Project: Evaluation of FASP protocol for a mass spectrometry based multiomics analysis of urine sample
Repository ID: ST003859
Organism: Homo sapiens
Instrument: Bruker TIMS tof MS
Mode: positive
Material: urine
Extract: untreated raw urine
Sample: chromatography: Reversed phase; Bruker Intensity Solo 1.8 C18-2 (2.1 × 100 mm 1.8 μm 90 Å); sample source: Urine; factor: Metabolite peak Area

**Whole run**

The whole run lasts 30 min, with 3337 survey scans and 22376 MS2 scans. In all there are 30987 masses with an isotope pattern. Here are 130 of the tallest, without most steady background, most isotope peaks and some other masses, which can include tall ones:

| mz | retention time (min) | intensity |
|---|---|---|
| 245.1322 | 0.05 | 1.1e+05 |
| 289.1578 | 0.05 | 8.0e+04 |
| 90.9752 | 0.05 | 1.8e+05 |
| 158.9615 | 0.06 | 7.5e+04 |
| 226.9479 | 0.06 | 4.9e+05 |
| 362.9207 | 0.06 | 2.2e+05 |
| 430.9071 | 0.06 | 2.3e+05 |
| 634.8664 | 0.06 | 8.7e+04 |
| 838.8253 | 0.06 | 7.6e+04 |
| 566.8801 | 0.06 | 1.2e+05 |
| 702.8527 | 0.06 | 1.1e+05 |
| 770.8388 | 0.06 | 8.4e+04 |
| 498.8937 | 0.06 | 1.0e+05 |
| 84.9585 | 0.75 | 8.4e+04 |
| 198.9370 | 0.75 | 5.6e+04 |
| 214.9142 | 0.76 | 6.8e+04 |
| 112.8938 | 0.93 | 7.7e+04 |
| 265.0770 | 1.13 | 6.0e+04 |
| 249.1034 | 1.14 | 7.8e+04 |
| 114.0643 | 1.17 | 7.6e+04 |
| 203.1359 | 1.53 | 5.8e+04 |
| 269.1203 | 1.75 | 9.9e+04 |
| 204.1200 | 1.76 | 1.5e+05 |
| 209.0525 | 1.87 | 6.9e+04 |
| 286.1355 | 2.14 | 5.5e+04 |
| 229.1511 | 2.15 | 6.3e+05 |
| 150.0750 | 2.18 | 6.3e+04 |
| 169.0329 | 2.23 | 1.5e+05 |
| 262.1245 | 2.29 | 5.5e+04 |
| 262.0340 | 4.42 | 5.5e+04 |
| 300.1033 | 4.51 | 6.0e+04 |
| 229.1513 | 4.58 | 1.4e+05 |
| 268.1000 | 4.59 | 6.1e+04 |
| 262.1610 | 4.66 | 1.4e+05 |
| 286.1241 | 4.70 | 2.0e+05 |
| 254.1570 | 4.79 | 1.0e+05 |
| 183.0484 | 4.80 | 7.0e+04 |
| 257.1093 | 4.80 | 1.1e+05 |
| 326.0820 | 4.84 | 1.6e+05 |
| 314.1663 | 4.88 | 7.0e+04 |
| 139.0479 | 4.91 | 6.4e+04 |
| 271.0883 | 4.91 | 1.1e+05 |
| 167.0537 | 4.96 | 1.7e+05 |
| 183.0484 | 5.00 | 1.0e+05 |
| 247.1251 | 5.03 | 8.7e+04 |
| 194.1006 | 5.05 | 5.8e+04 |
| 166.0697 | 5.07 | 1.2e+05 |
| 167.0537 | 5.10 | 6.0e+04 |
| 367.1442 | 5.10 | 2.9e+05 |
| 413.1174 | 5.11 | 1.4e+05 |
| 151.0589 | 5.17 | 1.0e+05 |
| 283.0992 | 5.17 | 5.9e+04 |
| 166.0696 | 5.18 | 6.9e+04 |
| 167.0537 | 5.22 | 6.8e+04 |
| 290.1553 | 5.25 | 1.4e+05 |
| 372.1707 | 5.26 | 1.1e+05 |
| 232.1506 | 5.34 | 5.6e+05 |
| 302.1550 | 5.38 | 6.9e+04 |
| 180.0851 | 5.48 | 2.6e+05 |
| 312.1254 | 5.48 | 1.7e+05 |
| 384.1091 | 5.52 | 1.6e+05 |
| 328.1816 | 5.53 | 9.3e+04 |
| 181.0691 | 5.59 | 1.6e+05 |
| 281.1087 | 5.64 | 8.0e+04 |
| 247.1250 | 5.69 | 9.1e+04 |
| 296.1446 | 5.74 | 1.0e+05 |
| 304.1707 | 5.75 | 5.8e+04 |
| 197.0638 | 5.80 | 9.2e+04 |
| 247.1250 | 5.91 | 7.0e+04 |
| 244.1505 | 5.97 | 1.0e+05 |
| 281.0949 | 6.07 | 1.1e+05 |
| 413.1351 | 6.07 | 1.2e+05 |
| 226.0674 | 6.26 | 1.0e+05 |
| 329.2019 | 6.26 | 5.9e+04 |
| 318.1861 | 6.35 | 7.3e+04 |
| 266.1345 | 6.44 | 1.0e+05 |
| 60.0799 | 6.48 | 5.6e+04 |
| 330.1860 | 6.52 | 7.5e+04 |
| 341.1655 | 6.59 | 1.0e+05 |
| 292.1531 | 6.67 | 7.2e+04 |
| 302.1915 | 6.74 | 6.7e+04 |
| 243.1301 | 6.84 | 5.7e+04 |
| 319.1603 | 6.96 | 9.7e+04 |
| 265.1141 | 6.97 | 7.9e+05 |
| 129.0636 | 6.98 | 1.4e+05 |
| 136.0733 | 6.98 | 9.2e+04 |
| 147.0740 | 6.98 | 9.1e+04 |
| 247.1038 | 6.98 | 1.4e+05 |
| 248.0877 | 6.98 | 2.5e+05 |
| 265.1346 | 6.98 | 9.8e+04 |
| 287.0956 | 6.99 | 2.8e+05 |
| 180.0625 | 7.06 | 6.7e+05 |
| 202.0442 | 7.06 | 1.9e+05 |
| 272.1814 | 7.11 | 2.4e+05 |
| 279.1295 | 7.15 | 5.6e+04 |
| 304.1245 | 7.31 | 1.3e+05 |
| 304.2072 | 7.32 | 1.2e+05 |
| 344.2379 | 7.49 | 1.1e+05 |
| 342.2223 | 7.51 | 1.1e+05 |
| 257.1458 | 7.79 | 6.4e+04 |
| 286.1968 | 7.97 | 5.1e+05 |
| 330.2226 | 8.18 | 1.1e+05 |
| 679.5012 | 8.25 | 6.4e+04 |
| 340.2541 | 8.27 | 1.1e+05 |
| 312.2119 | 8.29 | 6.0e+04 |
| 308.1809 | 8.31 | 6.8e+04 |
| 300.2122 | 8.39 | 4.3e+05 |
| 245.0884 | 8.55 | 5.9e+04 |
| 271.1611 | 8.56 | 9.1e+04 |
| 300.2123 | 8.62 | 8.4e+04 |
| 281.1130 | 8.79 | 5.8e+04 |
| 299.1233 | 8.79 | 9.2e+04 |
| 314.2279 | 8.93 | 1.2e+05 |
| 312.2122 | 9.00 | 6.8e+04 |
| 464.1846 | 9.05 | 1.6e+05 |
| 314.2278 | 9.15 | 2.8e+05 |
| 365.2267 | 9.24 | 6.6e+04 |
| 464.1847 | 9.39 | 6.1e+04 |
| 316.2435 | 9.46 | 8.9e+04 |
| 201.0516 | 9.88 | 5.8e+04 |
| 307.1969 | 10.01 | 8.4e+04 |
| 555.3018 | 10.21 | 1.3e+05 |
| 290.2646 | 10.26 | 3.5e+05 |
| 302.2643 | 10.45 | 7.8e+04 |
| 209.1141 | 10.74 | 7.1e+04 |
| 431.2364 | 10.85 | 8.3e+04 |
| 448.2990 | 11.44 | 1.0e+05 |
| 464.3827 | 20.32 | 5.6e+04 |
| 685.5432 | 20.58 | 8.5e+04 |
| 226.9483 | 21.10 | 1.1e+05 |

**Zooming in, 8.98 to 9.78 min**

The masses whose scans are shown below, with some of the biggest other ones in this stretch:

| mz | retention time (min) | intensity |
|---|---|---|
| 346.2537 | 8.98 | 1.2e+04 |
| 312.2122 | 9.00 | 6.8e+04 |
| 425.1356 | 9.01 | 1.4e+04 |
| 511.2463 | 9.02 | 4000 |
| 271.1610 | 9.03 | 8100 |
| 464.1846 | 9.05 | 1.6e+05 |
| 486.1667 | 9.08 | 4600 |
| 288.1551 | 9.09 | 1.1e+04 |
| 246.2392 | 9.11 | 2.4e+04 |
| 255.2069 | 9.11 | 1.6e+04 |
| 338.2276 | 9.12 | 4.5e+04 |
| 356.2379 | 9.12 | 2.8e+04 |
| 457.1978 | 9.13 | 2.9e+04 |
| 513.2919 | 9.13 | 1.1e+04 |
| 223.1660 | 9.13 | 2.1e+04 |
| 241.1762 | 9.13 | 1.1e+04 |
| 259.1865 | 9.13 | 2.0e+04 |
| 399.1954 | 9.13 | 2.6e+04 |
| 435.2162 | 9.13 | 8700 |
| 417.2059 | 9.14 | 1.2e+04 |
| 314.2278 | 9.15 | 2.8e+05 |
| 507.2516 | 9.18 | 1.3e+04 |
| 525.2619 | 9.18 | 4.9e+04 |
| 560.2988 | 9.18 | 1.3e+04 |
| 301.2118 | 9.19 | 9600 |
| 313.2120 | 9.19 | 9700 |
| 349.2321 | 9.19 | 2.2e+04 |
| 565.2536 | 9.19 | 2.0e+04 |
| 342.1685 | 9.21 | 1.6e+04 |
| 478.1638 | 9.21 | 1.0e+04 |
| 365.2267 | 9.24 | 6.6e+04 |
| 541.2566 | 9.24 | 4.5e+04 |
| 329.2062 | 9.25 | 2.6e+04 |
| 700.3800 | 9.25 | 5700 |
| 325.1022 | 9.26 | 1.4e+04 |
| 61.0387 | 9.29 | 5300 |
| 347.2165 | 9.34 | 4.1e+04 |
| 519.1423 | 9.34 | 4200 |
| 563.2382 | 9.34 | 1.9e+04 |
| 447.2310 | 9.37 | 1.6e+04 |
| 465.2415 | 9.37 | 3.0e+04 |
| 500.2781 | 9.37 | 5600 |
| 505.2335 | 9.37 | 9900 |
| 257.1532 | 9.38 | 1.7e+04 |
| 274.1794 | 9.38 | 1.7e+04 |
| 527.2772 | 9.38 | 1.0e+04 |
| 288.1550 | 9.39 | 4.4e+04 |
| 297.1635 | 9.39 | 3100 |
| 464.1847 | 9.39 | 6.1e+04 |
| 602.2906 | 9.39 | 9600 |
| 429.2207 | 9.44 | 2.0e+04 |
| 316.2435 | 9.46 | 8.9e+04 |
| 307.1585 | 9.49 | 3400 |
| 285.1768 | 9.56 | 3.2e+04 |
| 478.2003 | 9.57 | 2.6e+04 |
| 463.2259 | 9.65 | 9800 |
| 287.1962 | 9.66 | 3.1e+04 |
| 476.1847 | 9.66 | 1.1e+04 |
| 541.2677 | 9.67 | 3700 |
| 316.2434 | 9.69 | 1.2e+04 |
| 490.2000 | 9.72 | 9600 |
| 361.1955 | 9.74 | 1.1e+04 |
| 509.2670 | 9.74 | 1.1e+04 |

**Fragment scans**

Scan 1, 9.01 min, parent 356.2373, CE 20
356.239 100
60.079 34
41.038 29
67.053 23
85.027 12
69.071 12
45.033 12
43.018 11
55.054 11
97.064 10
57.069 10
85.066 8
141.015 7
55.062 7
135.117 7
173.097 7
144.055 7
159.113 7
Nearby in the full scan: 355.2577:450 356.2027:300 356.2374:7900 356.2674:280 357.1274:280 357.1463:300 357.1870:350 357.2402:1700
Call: Ion C19H34NO5+, likely [M+H]+ of C19H33NO5; structure open. A better scan would help confirm this.

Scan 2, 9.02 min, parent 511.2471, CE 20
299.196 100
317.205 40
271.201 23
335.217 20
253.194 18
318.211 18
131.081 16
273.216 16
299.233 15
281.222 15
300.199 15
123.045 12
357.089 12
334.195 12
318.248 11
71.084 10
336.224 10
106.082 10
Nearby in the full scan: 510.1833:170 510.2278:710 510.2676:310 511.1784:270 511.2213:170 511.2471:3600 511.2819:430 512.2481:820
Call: Tentative composition C26H39O10+. A better scan would help confirm this.

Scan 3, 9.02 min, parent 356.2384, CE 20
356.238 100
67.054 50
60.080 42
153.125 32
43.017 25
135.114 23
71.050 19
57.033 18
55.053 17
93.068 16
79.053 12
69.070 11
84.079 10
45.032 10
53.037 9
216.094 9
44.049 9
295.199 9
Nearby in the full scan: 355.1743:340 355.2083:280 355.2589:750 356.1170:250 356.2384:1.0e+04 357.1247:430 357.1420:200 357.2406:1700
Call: Ion C19H34NO5+, likely [M+H]+ of C19H33NO5; structure open. A better scan would help confirm this.

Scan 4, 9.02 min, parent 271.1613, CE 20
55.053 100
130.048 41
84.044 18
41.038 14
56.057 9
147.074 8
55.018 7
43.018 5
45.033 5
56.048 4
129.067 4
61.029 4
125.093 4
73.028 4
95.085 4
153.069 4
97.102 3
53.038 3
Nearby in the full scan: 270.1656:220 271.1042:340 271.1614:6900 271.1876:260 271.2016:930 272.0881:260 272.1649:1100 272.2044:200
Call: Assigned ions: 130.048 C5H8NO3+, 84.044 C4H6NO+, 55.053 C4H7+. Tentatively the lipid FA 8:1 amide of glutamine (C13H22N2O4, [M+H]+).

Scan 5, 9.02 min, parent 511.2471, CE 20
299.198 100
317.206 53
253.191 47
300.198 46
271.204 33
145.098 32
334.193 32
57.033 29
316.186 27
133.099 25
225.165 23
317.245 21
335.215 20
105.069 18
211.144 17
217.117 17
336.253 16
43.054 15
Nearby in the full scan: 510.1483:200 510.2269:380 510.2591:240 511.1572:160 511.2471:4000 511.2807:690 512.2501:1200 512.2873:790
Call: Tentative composition C26H39O10+. A better scan would help confirm this.

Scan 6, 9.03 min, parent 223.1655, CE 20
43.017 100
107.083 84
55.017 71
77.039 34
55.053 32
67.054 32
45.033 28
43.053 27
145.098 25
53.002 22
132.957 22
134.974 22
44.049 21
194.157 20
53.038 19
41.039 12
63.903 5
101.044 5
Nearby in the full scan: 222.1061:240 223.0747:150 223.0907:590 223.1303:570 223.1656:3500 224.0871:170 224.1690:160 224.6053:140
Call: The ion is C14H23O2+. A better scan would help confirm this.

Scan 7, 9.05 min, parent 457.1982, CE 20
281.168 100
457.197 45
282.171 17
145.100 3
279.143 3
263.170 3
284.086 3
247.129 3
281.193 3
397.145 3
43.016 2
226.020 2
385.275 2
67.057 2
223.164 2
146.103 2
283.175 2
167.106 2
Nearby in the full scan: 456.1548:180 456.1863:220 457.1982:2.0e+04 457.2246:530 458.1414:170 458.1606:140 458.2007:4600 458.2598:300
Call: Likely metal adduct ion.

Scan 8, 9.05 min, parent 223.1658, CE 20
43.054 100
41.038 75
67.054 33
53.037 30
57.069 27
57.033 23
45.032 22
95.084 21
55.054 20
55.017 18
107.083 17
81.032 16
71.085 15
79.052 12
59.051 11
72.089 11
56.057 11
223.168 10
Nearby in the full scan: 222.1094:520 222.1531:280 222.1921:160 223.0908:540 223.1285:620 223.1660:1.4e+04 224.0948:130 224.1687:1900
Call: Assigned product ions: 67.054 C5H7+, 53.037 C4H5+, 43.054 C3H7+, 41.038 C3H5+. Ion C14H23O2+, likely [M+H]+ of C14H22O2; structure open.

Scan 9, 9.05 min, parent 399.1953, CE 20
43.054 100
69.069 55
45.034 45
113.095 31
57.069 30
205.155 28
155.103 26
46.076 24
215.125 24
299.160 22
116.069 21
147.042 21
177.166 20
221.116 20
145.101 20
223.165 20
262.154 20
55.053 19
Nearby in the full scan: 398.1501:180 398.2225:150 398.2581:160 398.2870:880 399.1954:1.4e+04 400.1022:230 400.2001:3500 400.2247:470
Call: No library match. Tentative formulas, best first: C15H31N2O10+ 0.18. Neutral losses: C6H8O6 to 223.165. By mass alone: 116.069 C5H10NO2+, 69.069 C5H9+, 57.069 C4H9+, 45.034 C2H5O+, 43.054 C3H7+.

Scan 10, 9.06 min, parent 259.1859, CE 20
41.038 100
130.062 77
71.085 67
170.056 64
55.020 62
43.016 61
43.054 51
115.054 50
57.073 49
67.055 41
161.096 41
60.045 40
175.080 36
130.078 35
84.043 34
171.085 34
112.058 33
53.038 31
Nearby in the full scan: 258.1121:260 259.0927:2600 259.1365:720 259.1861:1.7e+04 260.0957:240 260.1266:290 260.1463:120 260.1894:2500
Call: Tentative composition C14H27O4+. This ion alone may not settle the call.

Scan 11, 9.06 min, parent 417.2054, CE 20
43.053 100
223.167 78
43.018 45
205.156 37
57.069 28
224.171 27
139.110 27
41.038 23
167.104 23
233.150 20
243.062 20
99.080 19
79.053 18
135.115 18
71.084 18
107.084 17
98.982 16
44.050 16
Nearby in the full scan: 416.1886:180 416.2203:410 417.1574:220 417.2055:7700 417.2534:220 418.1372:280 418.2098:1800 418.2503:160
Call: Tentative composition C20H33O9+. A better scan would help confirm this.

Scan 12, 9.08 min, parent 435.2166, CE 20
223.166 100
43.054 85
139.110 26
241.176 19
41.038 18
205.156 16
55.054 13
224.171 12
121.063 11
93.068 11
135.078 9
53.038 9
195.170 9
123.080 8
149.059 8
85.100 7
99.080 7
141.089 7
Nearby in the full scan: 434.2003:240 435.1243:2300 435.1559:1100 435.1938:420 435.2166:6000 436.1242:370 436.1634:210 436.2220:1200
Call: Peaks explained: 223.166 C14H23O2+, 139.110 C9H15O+, 43.054 C3H7+. Tentative composition C20H35O10+.

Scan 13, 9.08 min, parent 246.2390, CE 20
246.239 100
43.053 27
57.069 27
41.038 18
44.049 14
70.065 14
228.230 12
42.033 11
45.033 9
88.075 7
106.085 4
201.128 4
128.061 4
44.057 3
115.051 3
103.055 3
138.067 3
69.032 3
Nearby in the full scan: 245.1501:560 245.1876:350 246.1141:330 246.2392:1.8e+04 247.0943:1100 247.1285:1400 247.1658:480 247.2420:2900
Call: Peaks explained: 57.069 C4H9+, 43.053 C3H7+, 41.038 C3H5+. Ion C14H32NO2+, likely [M+H]+ of C14H31NO2; structure open.
Possible structures for C14H31NO2 [M+H]+ (probability):
2-[decyl(2-hydroxyethyl)amino]ethanol, CCCCCCCCCCN(CCO)CCO, p=10%
other, p=90%

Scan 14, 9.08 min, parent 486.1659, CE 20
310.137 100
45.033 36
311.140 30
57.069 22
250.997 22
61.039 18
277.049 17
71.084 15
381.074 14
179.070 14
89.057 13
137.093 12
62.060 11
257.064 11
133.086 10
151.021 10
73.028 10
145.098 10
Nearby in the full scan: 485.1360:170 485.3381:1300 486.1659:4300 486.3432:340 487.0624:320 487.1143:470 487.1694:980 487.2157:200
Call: Tentative composition C23H29NNaO9+. This ion alone may not settle the call.

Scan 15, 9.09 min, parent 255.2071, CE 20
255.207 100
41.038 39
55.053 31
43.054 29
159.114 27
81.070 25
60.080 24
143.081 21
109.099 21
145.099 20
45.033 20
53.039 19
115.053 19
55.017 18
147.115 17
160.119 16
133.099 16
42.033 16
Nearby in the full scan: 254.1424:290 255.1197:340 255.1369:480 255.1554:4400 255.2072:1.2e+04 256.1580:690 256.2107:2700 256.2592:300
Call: Tentative composition C19H27+. May be an in-source fragment.

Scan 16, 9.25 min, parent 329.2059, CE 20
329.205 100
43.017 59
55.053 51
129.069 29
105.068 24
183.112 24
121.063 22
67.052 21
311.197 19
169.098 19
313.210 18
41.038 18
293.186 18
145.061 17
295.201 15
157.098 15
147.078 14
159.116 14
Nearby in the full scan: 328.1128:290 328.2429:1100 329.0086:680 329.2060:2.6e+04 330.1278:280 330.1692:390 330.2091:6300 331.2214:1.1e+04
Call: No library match. Tentative formulas, best first: C16H29N2O5+ 0.61. Top candidate: [M+H]+ of C16H28N2O5. Assuming C16H29N2O5+: assigned ions: 183.112 C9H15N2O2+, 129.069 C10H9+, 121.063 C8H9O+, 105.068 C8H9+, 55.053 C4H7+, 43.017 C2H3O+. Neutral losses: H2O to 311.197, 2 H2O to 293.186.

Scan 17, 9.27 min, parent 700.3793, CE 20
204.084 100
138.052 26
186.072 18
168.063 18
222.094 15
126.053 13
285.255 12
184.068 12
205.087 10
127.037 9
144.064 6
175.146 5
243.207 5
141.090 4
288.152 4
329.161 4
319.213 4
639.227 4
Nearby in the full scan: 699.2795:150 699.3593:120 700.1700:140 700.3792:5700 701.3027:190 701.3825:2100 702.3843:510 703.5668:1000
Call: Assigned product ions: 285.255 C21H33+, 222.094 C8H16NO6+, 204.084 C8H14NO5+, 168.063 C8H10NO3+, 127.037 C6H7O3+, 126.053 C6H8NO2+. Ion C35H58NO13+, likely [M+H]+ of C35H57NO13; structure open.

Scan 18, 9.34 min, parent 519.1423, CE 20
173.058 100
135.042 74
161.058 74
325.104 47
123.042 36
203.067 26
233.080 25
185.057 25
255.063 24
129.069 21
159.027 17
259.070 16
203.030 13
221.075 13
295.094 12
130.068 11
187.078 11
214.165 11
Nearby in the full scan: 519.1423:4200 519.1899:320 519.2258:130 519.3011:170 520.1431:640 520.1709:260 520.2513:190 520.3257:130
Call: Assigned ions: 325.104 C19H17O5+, 173.058 C11H9O2+, 161.058 C10H9O2+, 135.042 C8H7O2+. Ion C25H27O12+, likely [M+H]+ of C25H26O12; structure open.
Possible structures for C25H26O12 [M+H]+ (probability):
O=C(O)C1OC(Oc2ccc(C3OCC4C(c5ccc6c(c5)OCO6)OCC34)cc2O)C(O)C(O)C1O, p=36%
O=C(O)C1OC(Oc2cc(C3OCC4C(c5ccc6c(c5)OCO6)OCC34)ccc2O)C(O)C(O)C1O, p=8%
other, p=56%

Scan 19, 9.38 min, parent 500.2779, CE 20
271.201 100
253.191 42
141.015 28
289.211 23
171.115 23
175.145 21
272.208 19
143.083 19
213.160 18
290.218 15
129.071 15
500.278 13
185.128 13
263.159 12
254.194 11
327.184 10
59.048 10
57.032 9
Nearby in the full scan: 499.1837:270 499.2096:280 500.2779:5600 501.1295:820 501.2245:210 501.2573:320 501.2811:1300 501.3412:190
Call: Tentative composition C25H42NO9+. This ion alone may not settle the call.

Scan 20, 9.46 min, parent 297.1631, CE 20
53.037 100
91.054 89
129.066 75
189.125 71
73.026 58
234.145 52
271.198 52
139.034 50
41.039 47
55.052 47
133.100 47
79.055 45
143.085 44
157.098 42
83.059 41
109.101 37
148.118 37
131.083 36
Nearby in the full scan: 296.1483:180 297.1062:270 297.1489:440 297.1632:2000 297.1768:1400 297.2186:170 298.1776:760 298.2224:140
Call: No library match. No confident formula. By mass alone: 109.101 C8H13+, 79.055 C6H7+, 55.052 C4H7+, 41.039 C3H5+. The spectrum may be mixed.

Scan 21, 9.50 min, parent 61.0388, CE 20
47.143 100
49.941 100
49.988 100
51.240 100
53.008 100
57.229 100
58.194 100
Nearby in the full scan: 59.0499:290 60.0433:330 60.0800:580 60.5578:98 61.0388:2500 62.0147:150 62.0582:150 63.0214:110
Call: Tentative composition CH5N2O+. Much of the strong signal is not assigned to this ion.

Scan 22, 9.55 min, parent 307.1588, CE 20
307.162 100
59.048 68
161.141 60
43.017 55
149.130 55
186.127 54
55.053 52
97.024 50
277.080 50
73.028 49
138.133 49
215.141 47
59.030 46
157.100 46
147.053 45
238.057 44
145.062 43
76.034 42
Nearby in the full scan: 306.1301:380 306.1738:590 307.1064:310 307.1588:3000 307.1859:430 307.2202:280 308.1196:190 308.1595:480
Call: The ion is C14H24N2NaO4+. This ion alone may not settle the call.

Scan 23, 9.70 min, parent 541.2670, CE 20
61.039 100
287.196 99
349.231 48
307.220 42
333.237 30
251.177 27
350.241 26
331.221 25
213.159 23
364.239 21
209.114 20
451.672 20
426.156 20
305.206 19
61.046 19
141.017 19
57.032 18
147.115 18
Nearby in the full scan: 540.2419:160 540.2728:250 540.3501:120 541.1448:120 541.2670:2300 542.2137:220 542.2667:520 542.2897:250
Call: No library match. Tentative formulas, best first: C21H41N4O12+ 0.15. By mass alone: 57.032 C3H5O+.

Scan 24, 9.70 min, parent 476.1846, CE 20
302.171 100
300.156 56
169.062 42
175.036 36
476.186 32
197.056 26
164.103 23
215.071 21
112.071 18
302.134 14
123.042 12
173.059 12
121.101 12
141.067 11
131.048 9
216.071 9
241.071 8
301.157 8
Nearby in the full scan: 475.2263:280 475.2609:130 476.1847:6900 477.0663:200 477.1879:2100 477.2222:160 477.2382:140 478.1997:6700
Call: Fragment formulas: 300.156 C18H22NO3+, 215.071 C13H11O3+, 173.059 C11H9O2+, 169.062 C12H9O+, 123.042 C7H7O2+, 121.101 C9H13+. Tentative composition C24H30NO9+.

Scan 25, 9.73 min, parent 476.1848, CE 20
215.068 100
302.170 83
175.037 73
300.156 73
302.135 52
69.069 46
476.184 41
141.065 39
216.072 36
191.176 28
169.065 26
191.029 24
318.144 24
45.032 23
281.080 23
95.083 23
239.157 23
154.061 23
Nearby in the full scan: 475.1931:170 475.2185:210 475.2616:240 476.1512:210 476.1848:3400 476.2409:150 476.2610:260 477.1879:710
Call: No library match. No confident formula. Neutral losses: C6H8O6 to 300.156. By mass alone: 69.069 C5H9+, 45.032 C2H5O+.

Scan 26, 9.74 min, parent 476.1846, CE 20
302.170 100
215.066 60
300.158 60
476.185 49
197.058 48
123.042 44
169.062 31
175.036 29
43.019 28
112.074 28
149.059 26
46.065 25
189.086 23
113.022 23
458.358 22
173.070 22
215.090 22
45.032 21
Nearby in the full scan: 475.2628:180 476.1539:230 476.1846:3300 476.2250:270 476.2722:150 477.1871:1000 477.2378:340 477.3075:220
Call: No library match. Tentative formulas, best first: C22H31NNaO9+ 0.09. Neutral losses: C6H8O6 to 300.158. By mass alone: 46.065 C2H8N+, 45.032 C2H5O+, 43.019 C2H3O+.

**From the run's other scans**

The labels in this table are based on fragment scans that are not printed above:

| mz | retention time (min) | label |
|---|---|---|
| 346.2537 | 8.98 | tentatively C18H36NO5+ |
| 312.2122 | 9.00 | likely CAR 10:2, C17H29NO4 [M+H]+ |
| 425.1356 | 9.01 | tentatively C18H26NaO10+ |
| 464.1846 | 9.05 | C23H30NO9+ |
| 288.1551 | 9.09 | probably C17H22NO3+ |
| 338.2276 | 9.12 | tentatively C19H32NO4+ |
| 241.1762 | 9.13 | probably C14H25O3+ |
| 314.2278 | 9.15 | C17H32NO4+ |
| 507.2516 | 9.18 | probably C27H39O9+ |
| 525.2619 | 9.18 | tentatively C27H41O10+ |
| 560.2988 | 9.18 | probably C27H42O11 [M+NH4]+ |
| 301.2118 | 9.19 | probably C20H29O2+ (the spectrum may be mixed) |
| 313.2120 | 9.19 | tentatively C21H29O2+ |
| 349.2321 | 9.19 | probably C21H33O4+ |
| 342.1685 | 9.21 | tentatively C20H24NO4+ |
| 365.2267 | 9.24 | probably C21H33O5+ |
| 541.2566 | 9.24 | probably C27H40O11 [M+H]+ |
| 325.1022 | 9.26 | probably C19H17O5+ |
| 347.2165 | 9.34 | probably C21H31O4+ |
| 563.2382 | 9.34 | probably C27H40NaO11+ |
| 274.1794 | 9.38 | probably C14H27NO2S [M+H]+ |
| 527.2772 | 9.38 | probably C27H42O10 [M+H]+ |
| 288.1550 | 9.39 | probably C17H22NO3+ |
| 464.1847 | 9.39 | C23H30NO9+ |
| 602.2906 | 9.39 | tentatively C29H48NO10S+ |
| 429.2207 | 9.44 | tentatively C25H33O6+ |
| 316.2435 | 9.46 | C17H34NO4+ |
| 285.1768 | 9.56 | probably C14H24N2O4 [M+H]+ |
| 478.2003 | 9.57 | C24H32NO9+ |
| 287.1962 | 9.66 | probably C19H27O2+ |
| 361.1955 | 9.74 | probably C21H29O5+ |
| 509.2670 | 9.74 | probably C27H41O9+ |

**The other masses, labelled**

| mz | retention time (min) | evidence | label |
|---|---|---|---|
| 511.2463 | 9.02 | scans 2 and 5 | tentatively C26H39O10+ |
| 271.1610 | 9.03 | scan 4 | tentatively FA 8:1 amide of glutamine, C13H22N2O4 [M+H]+ |
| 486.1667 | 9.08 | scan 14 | tentatively C23H29NNaO9+ |
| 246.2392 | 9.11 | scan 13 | probably C14H31NO2 [M+H]+ |
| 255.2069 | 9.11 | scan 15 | tentatively C19H27+ |
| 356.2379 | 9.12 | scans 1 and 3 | probably C19H33NO5 [M+H]+ |
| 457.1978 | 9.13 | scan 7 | probably a metal adduct ion |
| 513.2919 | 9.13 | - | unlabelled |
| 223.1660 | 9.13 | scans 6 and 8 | probably C14H22O2 [M+H]+ |
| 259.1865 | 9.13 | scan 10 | tentatively C14H27O4+ |
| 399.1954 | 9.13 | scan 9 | unlabelled |
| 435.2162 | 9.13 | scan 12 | tentatively C20H35O10+ |
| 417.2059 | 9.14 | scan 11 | tentatively C20H33O9+ |
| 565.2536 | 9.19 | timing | probably [M+Na]+ of the molecule that gives 560.2988 (C27H42O11) |
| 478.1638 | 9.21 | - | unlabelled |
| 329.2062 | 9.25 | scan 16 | unlabelled |
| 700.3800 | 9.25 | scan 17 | probably C35H57NO13 [M+H]+ |
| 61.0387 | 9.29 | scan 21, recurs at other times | tentatively CH5N2O+ (the spectrum may be mixed) (perhaps background, or a peak's tail) |
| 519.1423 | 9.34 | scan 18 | probably C25H26O12 [M+H]+ |
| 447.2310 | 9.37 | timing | probably [M+H-2H2O]+ of the molecule that gives 500.2781 (tentatively C25H38O9) |
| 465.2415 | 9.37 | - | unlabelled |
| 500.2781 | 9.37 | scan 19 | tentatively C25H42NO9+, which with 505.2335 and 447.2310 fits [M+NH4]+ of C25H38O9 |
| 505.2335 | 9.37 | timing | probably [M+Na]+ of the molecule that gives 500.2781 (tentatively C25H38O9) |
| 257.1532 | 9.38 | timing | probably [M+H-NH3]+ of the molecule that gives 274.1794 (C14H27NO2S) |
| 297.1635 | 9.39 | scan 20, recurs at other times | unlabelled (perhaps background, or a peak's tail) |
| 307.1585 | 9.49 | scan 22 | probably C14H24N2NaO4+ |
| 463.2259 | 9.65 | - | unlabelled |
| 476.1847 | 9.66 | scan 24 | tentatively C24H30NO9+ |
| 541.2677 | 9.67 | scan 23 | unlabelled |
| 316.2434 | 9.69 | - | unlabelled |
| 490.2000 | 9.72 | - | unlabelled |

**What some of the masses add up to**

- At 9.18 min, 2 masses probably come from one molecule, C27H42O11: 560.2988 [M+NH4]+ and 565.2536 [M+Na]+.
- At 9.37 min, 3 masses probably come from one molecule, C25H38O9: 500.2781 [M+NH4]+, 505.2335 [M+Na]+ and 447.2310 [M+H-2H2O]+.
- At 9.38 min, 2 masses probably come from one molecule, C14H27NO2S: 274.1794 [M+H]+ and 257.1532 [M+H-NH3]+.